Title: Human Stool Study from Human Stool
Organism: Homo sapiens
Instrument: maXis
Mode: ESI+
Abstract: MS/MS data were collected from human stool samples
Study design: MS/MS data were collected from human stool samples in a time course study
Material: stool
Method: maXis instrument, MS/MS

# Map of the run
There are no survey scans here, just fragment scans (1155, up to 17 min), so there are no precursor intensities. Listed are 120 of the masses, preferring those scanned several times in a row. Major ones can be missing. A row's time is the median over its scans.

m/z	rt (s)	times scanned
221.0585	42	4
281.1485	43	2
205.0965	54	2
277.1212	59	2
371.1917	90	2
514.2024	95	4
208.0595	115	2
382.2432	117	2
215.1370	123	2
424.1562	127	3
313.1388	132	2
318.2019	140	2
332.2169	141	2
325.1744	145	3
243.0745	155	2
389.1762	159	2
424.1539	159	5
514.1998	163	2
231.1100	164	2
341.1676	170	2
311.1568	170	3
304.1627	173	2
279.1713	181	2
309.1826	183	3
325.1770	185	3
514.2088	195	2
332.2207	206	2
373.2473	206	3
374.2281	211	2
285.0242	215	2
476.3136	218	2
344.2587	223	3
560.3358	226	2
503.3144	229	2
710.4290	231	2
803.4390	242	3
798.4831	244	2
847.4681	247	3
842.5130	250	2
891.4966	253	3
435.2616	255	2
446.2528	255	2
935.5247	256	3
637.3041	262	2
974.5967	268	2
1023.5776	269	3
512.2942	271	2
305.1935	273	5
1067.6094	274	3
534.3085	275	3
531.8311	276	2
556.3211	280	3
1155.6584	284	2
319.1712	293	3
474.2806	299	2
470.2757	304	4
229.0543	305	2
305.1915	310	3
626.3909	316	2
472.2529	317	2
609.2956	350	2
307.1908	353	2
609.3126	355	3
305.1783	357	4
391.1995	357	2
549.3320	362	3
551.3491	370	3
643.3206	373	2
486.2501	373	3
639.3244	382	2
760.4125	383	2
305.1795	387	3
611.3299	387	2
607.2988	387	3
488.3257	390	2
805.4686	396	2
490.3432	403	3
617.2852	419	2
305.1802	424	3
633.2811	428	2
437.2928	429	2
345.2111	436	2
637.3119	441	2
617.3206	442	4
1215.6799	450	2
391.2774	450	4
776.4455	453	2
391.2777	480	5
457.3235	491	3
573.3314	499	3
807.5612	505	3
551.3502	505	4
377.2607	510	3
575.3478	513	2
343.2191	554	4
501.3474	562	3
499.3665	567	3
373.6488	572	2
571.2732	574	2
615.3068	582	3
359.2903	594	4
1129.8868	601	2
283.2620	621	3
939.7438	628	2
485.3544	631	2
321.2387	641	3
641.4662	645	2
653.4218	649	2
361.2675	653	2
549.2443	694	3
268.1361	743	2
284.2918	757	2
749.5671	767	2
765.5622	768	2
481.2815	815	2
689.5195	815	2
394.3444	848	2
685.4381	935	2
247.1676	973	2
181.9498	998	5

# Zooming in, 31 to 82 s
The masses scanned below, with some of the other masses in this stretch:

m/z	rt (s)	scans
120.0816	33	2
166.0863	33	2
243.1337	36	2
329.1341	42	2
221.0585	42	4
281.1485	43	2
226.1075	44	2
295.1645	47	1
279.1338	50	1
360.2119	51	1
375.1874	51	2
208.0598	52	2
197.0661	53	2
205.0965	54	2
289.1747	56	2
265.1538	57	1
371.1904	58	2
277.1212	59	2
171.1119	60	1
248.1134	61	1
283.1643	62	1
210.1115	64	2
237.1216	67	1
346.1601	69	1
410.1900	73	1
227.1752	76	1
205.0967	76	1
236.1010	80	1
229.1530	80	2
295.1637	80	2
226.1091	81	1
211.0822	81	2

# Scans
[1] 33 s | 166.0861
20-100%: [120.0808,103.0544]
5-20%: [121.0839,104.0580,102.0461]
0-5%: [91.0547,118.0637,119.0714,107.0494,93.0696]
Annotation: C9H11NO2, seen as [M+H]+. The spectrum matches Phenylalanine, NC(Cc1ccccc1)C(=O)O (MSI level 2).
Peak assignments:
91.0547 C7H7+ benzyl/tropylium
93.0696 C7H9+ (loss of C2H3NO2)
103.0544 C8H7+ (loss of CH5NO2)
107.0494 C7H7O+ (loss of C2H5NO)
118.0637 C8H8N+ (loss of CH4O2)
120.0808 C8H10N+ phenylalanine immonium

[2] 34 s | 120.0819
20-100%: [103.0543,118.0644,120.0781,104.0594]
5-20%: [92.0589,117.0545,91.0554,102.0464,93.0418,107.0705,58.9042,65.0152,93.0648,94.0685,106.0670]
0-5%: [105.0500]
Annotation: The ion is C8H10N+. This scan alone may not settle the call. (p = 0.97).
Peak assignments:
91.0554 C7H7+ (loss of CH3N)
103.0543 C8H7+ (loss of NH3)
106.0670 C7H8N+ (loss of CH2)

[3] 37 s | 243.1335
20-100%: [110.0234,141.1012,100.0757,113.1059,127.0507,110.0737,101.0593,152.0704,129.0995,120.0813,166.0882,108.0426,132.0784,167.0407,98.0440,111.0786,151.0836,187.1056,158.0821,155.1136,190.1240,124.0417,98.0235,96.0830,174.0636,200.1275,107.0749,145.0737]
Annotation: Ion formula probably C11H19N2O4+. This scan alone may not settle the call. (p = 0.73).
Peak assignments:
98.0235 C4H4NO2+
100.0757 C5H10NO+
101.0593 C5H9O2+
108.0426 C6H6NO+
110.0234 C5H4NO2+
111.0786 C7H11O+
113.1059 C6H13N2+
120.0813 C8H10N+
127.0507 C5H7N2O2+
141.1012 C7H13N2O+
152.0704 C8H10NO2+ (loss of C3H9NO2)
158.0821 C7H12NO3+ (loss of C4H7NO)
166.0882 C9H12NO2+ (loss of C2H7NO2)
187.1056 C8H15N2O3+ (loss of C3H4O)
200.1275 C10H18NO3+ (loss of HNCO)

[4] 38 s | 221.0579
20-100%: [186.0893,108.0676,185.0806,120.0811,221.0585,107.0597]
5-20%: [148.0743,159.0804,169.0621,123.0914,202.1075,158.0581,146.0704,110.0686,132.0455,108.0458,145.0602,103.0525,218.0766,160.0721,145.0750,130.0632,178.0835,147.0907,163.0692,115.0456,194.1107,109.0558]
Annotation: Ion C10H10ClN4+, likely [M+H]+ of C10H9ClN4; structure open. This scan alone may not settle the call. (p = 0.75).
Ranked candidates for C10H9ClN4 [M+H]+:
4-N-(6-chloropyridazin-3-yl)benzene-1,4-diamine, Nc1ccc(Nc2ccc(Cl)nn2)cc1 0.16
something else 0.84
Peak assignments:
103.0525 C8H7+
107.0597 C6H7N2+
120.0811 C8H10N+
145.0750 C9H9N2+ (loss of CHClN2)
146.0704 C8H8N3+ (loss of C2H2ClN)
185.0806 C10H9N4+ (loss of HCl)
221.0585 precursor

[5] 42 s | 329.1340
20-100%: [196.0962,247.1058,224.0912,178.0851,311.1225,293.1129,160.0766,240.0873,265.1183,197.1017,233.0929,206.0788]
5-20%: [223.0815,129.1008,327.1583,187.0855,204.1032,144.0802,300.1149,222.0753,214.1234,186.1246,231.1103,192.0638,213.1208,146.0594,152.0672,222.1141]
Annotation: Ion C14H21N2O7+, likely [M+H]+ of C14H20N2O7; structure open. (p = 0.86).
Peak assignments:
129.1008 C6H13N2O+
144.0802 C10H10N+
146.0594 C9H8NO+
160.0766 C10H10NO+
178.0851 C10H12NO2+
187.0855 C11H11N2O+
192.0638 C10H10NO3+
196.0962 C10H14NO3+
204.1032 C12H14NO2+
222.0753 C11H12NO4+
222.1141 C12H16NO3+
223.0815 C8H15O7+
224.0912 C11H14NO4+
233.0929 C12H13N2O3+
240.0873 C11H14NO5+ (loss of C3H7NO2)
247.1058 C13H15N2O3+
265.1183 C13H17N2O4+ (loss of CH2O2 + H2O)
293.1129 C14H17N2O5+ (loss of 2 H2O)
311.1225 C14H19N2O6+ (loss of H2O)

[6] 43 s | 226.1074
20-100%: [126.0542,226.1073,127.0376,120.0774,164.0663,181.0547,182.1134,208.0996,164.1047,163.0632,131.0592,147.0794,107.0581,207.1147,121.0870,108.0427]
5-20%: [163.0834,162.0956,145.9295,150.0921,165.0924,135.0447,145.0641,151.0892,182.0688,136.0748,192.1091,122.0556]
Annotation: Ion formula probably C11H16NO4+. (p = 0.55).
Peak assignments:
108.0427 C6H6NO+
121.0870 C5H13O3+
126.0542 C6H8NO2+
127.0376 C6H7O3+ (loss of C5H9NO)
135.0447 C8H7O2+ (loss of C3H9NO2)
136.0748 C8H10NO+ (loss of C3H6O3)
145.0641 C10H9O+
147.0794 C10H11O+ (loss of CH5NO3)
150.0921 C9H12NO+ (loss of C2H4O3)
165.0924 C10H13O2+ (loss of CH3NO2)
226.1073 precursor

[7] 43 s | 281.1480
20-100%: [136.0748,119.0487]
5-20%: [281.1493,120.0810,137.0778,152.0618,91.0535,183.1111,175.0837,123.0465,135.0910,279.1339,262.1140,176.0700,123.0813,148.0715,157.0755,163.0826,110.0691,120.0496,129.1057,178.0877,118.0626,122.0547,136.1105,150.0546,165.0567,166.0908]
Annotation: Ion C14H21N2O4+, likely [M+H]+ of C14H20N2O4; structure open. (p = 0.80).
Ranked candidates for C14H20N2O4 [M+H]+:
CC(N)C(C)C(=O)NC(Cc1ccc(O)cc1)C(=O)O 0.04
CNCC(C)C(=O)NC(Cc1ccc(O)cc1)C(=O)O 0.03
2-(3-aminopentanoylamino)-3-(4-hydroxyphenyl)propanoic acid, CCC(N)CC(=O)NC(Cc1ccc(O)cc1)C(=O)O 0.03
something else 0.90
Peak assignments:
91.0535 C7H7+
119.0487 C8H7O+
120.0810 C8H10N+
123.0813 C8H11O+
135.0910 C8H11N2+
136.0748 C8H10NO+
136.1105 C9H14N+
150.0546 C8H8NO2+
176.0700 C10H10NO2+
178.0877 C10H12NO2+
183.1111 C9H15N2O2+ (loss of C5H6O2)
281.1493 precursor

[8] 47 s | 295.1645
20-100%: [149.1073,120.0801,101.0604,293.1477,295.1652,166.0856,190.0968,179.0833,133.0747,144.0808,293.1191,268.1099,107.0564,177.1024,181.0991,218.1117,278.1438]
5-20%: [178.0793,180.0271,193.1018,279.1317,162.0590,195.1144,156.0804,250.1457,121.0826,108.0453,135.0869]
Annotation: Ranked ion formulas (unconfirmed): C15H23N2O4+, score 0.34. Neutral losses: CH3NO to 250.1457, C6H10O4 to 149.1073.

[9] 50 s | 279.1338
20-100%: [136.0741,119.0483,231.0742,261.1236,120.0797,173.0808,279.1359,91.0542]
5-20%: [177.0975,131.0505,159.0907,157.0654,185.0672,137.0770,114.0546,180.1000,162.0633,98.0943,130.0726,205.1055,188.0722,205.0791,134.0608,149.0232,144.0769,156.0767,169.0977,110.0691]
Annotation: Ion formula probably C14H19N2O4+. (p = 0.53).
Peak assignments:
91.0542 C7H7+
114.0546 C5H8NO2+
119.0483 C8H7O+
120.0797 C8H10N+
131.0505 C9H7O+
134.0608 C8H8NO+
136.0741 C8H10NO+
149.0232 C8H5O3+
157.0654 C11H9O+
159.0907 C10H11N2+
169.0977 C8H13N2O2+
173.0808 C8H13O4+
180.1000 C10H14NO2+ (loss of C4H5NO2)
188.0722 C11H10NO2+ (loss of C3H9NO2)
231.0742 C12H11N2O3+
261.1236 C14H17N2O3+ (loss of H2O)
279.1359 precursor

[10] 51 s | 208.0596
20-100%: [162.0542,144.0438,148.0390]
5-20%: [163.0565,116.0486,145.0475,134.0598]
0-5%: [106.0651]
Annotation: Ion C10H10NO4+, likely [M+H]+ of C10H9NO4; structure open. (p = 0.98).
Ranked candidates for C10H9NO4 [M+H]+:
2-(7-hydroxy-2-oxo-1,3-dihydroindol-3-yl)acetic acid, O=C(O)CC1C(=O)Nc2c(O)cccc21 0.14
2-(6-hydroxy-2-oxo-1,3-dihydroindol-3-yl)acetic acid, O=C(O)CC1C(=O)Nc2cc(O)ccc21 0.05
2-(5-hydroxy-2-oxo-1,3-dihydroindol-3-yl)acetic acid, O=C(O)CC1C(=O)Nc2ccc(O)cc21 (in silico) 0.03
something else 0.78
Peak assignments:
116.0486 C8H6N+ (loss of C2H4O4)
134.0598 C8H8NO+ (loss of C2H2O3)
144.0438 C9H6NO+ (loss of CH2O2 + H2O)
148.0390 C8H6NO2+ (loss of C2H4O2)
162.0542 C9H8NO2+ (loss of CH2O2)

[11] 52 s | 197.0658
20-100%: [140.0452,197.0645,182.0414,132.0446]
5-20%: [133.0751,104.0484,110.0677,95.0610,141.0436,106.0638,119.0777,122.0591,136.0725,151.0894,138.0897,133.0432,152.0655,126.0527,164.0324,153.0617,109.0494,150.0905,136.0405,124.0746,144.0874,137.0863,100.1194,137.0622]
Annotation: [M+H]+ of C7H8N4O3; best candidate, uncertain: 1,7-dimethyluric acid, Cn1c(=O)[nH]c2[nH]c(=O)n(C)c2c1=O. (p = 0.56).
Ranked candidates for C7H8N4O3 [M+H]+:
1,7-dimethyluric acid, Cn1c(=O)[nH]c2[nH]c(=O)n(C)c2c1=O 0.56
something else 0.44
Peak assignments:
95.0610 C5H7N2+
109.0494 C4H5N4+ (loss of C3H4O3)
140.0452 C5H6N3O2+ (loss of C2H3NO)

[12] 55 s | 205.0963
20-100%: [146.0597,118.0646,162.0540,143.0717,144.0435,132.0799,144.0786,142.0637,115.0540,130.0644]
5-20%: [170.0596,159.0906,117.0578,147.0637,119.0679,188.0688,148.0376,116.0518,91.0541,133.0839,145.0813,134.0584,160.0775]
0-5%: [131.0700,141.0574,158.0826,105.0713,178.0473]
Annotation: [M+H]+ of C11H12N2O2. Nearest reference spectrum Tryptophan, NC(Cc1c[nH]c2ccccc12)C(=O)O; the fit is partial, so an isomer is as likely.
Peak assignments:
91.0541 C7H7+
115.0540 C9H7+ (loss of C2H6N2O2)
118.0646 C8H8N+ (loss of C3H5NO2)
130.0644 C9H8N+ (loss of C2H5NO2)
132.0799 C9H10N+ (loss of C2H3NO2)
142.0637 C10H8N+ (loss of CH5NO2)
146.0597 C9H8NO+ (loss of C2H5NO)
159.0906 C10H11N2+ (loss of CH2O2)
170.0596 C11H8NO+ (loss of H2O + NH3)
188.0688 C11H10NO2+ (loss of NH3)

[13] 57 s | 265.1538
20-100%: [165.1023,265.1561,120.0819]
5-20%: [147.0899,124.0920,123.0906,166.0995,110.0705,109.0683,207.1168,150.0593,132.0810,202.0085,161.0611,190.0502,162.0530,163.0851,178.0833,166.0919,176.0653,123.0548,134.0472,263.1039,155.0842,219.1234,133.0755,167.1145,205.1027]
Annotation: Ion C14H21N2O3+, likely [M+H]+ of C14H20N2O3; structure open. This scan alone may not settle the call. (p = 0.74).
Peak assignments:
120.0819 C8H10N+
123.0548 C6H7N2O+
123.0906 C7H11N2+
132.0810 C9H10N+
133.0755 C8H9N2+
147.0899 C9H11N2+
155.0842 C12H11+
161.0611 C10H9O2+
163.0851 C9H11N2O+
165.1023 C9H13N2O+
265.1561 precursor

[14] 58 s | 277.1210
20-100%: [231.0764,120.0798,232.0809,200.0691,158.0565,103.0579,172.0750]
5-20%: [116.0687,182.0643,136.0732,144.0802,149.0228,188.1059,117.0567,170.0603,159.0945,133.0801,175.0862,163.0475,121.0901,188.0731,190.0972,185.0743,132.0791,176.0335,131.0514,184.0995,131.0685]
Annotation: Likely Oxagrelate, CCOC(=O)c1c(C)cc2c(CO)n[nH]c(=O)c2c1C or a close isomer (C14H16N2O4, [M+H]+). This scan alone may not settle the call. (p = 0.73).
Ranked candidates for C14H16N2O4 [M+H]+:
Oxagrelate, CCOC(=O)c1c(C)cc2c(CO)n[nH]c(=O)c2c1C 0.40
something else 0.60
Peak assignments:
120.0798 C8H10N+
131.0685 C6H11O3+
132.0791 C9H10N+
144.0802 C10H10N+
149.0228 C8H5O3+
170.0603 C11H8NO+
172.0750 C11H10NO+
175.0862 C10H11N2O+
176.0335 C9H6NO3+
188.1059 C12H14NO+ (loss of C2H3NO3)
200.0691 C12H10NO2+ (loss of C2H7NO2)
231.0764 C12H11N2O3+ (loss of C2H6O)

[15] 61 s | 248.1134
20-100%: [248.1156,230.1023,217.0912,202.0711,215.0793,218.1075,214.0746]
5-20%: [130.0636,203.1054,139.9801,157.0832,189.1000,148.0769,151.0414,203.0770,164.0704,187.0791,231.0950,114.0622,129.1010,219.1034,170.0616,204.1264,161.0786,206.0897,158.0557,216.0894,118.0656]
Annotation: Neutral losses: H2O to 230.1023, CH4O to 216.0894, C2H6O to 202.0711.

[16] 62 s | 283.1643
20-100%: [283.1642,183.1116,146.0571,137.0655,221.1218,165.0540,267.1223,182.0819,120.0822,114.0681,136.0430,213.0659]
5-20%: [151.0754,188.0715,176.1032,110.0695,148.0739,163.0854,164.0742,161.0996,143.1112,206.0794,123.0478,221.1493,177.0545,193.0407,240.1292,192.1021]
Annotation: Neutral losses: C3H9NO2 to 192.1021.

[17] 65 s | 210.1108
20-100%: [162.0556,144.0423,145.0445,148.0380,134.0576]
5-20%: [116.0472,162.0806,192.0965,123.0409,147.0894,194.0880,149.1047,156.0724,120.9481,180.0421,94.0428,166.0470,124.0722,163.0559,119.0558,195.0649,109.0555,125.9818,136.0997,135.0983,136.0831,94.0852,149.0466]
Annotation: The ion is C11H16NO3+. This scan alone may not settle the call. Some main peaks are unassigned, so the spectrum may be mixed.

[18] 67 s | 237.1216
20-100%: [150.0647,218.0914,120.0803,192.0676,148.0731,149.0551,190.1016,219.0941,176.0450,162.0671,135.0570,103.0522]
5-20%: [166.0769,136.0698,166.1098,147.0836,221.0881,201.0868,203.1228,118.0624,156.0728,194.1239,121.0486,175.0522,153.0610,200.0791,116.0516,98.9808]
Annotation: Ion formula probably C12H17N2O3+. This scan alone may not settle the call. Some main peaks are unassigned, so the spectrum may be mixed.

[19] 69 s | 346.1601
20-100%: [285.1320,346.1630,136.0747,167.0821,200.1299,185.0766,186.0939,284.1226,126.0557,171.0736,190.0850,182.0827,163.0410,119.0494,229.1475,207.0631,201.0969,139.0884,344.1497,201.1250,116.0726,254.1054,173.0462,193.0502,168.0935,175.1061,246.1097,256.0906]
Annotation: Ion formula probably C19H24NO5+. This scan alone may not settle the call.

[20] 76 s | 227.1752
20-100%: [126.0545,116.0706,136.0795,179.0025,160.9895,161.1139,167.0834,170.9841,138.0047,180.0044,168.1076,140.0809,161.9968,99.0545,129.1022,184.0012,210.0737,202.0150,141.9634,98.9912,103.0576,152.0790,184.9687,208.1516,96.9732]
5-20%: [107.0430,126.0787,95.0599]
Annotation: Ion formula probably C12H23N2O2+. Some main peaks are unassigned, so the spectrum may be mixed.

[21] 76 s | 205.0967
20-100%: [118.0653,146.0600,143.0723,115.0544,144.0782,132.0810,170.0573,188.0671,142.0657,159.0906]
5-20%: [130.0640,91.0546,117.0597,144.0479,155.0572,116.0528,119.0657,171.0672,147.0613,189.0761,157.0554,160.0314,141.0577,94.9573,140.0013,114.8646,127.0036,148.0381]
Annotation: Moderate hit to Tryptophan, NC(Cc1c[nH]c2ccccc12)C(=O)O; C11H12N2O2 as [M+H]+. The formula is firmer than the structure.
Peak assignments:
91.0546 C7H7+
115.0544 C9H7+ (loss of C2H6N2O2)
118.0653 C8H8N+ (loss of C3H5NO2)
130.0640 C9H8N+ (loss of C2H5NO2)
132.0810 C9H10N+ (loss of C2H3NO2)
142.0657 C10H8N+ (loss of CH5NO2)
146.0600 C9H8NO+ (loss of C2H5NO)
159.0906 C10H11N2+ (loss of CH2O2)

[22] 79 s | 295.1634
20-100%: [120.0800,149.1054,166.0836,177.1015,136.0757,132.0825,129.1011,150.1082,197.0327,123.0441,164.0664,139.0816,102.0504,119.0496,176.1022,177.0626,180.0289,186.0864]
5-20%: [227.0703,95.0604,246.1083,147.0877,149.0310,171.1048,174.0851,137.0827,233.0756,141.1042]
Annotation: Ion C15H23N2O4+, likely [M+H]+ of C15H22N2O4; structure open. This scan alone may not settle the call. (p = 0.71).
Peak assignments:
95.0604 C5H7N2+
119.0496 C8H7O+
120.0800 C8H10N+
123.0441 C7H7O2+
129.1011 C6H13N2O+
132.0825 C9H10N+
136.0757 C8H10NO+
137.0827 C5H13O4+
141.1042 C7H13N2O+
177.1015 C10H13N2O+
180.0289 C8H6NO4+

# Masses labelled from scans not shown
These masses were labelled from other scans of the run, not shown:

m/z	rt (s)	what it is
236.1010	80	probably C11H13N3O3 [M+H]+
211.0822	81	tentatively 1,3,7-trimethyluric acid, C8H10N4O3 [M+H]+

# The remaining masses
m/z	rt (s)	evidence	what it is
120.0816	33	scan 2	probably C8H10N+
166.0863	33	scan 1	putatively Phenylalanine, C9H11NO2 [M+H]+
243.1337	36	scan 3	tentatively C11H19N2O4+
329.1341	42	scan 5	probably C14H20N2O7 [M+H]+
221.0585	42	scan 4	probably C10H9ClN4 [M+H]+
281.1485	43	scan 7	probably C14H20N2O4 [M+H]+
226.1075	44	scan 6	tentatively C11H16NO4+
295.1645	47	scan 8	not assigned
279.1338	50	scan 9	tentatively C14H19N2O4+
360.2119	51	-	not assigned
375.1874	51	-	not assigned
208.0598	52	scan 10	probably C10H9NO4 [M+H]+
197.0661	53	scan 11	tentatively 1,7-dimethyluric acid, C7H8N4O3 [M+H]+
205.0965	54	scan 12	tentatively Tryptophan or an isomer, C11H12N2O2 [M+H]+
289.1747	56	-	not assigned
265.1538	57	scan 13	probably C14H20N2O3 [M+H]+
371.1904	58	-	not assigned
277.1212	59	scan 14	likely Oxagrelate or an isomer, C14H16N2O4 [M+H]+
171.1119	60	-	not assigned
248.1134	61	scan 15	not assigned
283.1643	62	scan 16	not assigned
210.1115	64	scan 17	probably C11H16NO3+ (the spectrum may be mixed)
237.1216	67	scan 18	tentatively C12H17N2O3+ (the spectrum may be mixed)
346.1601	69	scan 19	tentatively C19H24NO5+
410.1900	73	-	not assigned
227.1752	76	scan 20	tentatively C12H23N2O2+ (the spectrum may be mixed)
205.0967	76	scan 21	tentatively Tryptophan or an isomer, C11H12N2O2 [M+H]+
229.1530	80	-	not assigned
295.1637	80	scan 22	probably C15H22N2O4 [M+H]+
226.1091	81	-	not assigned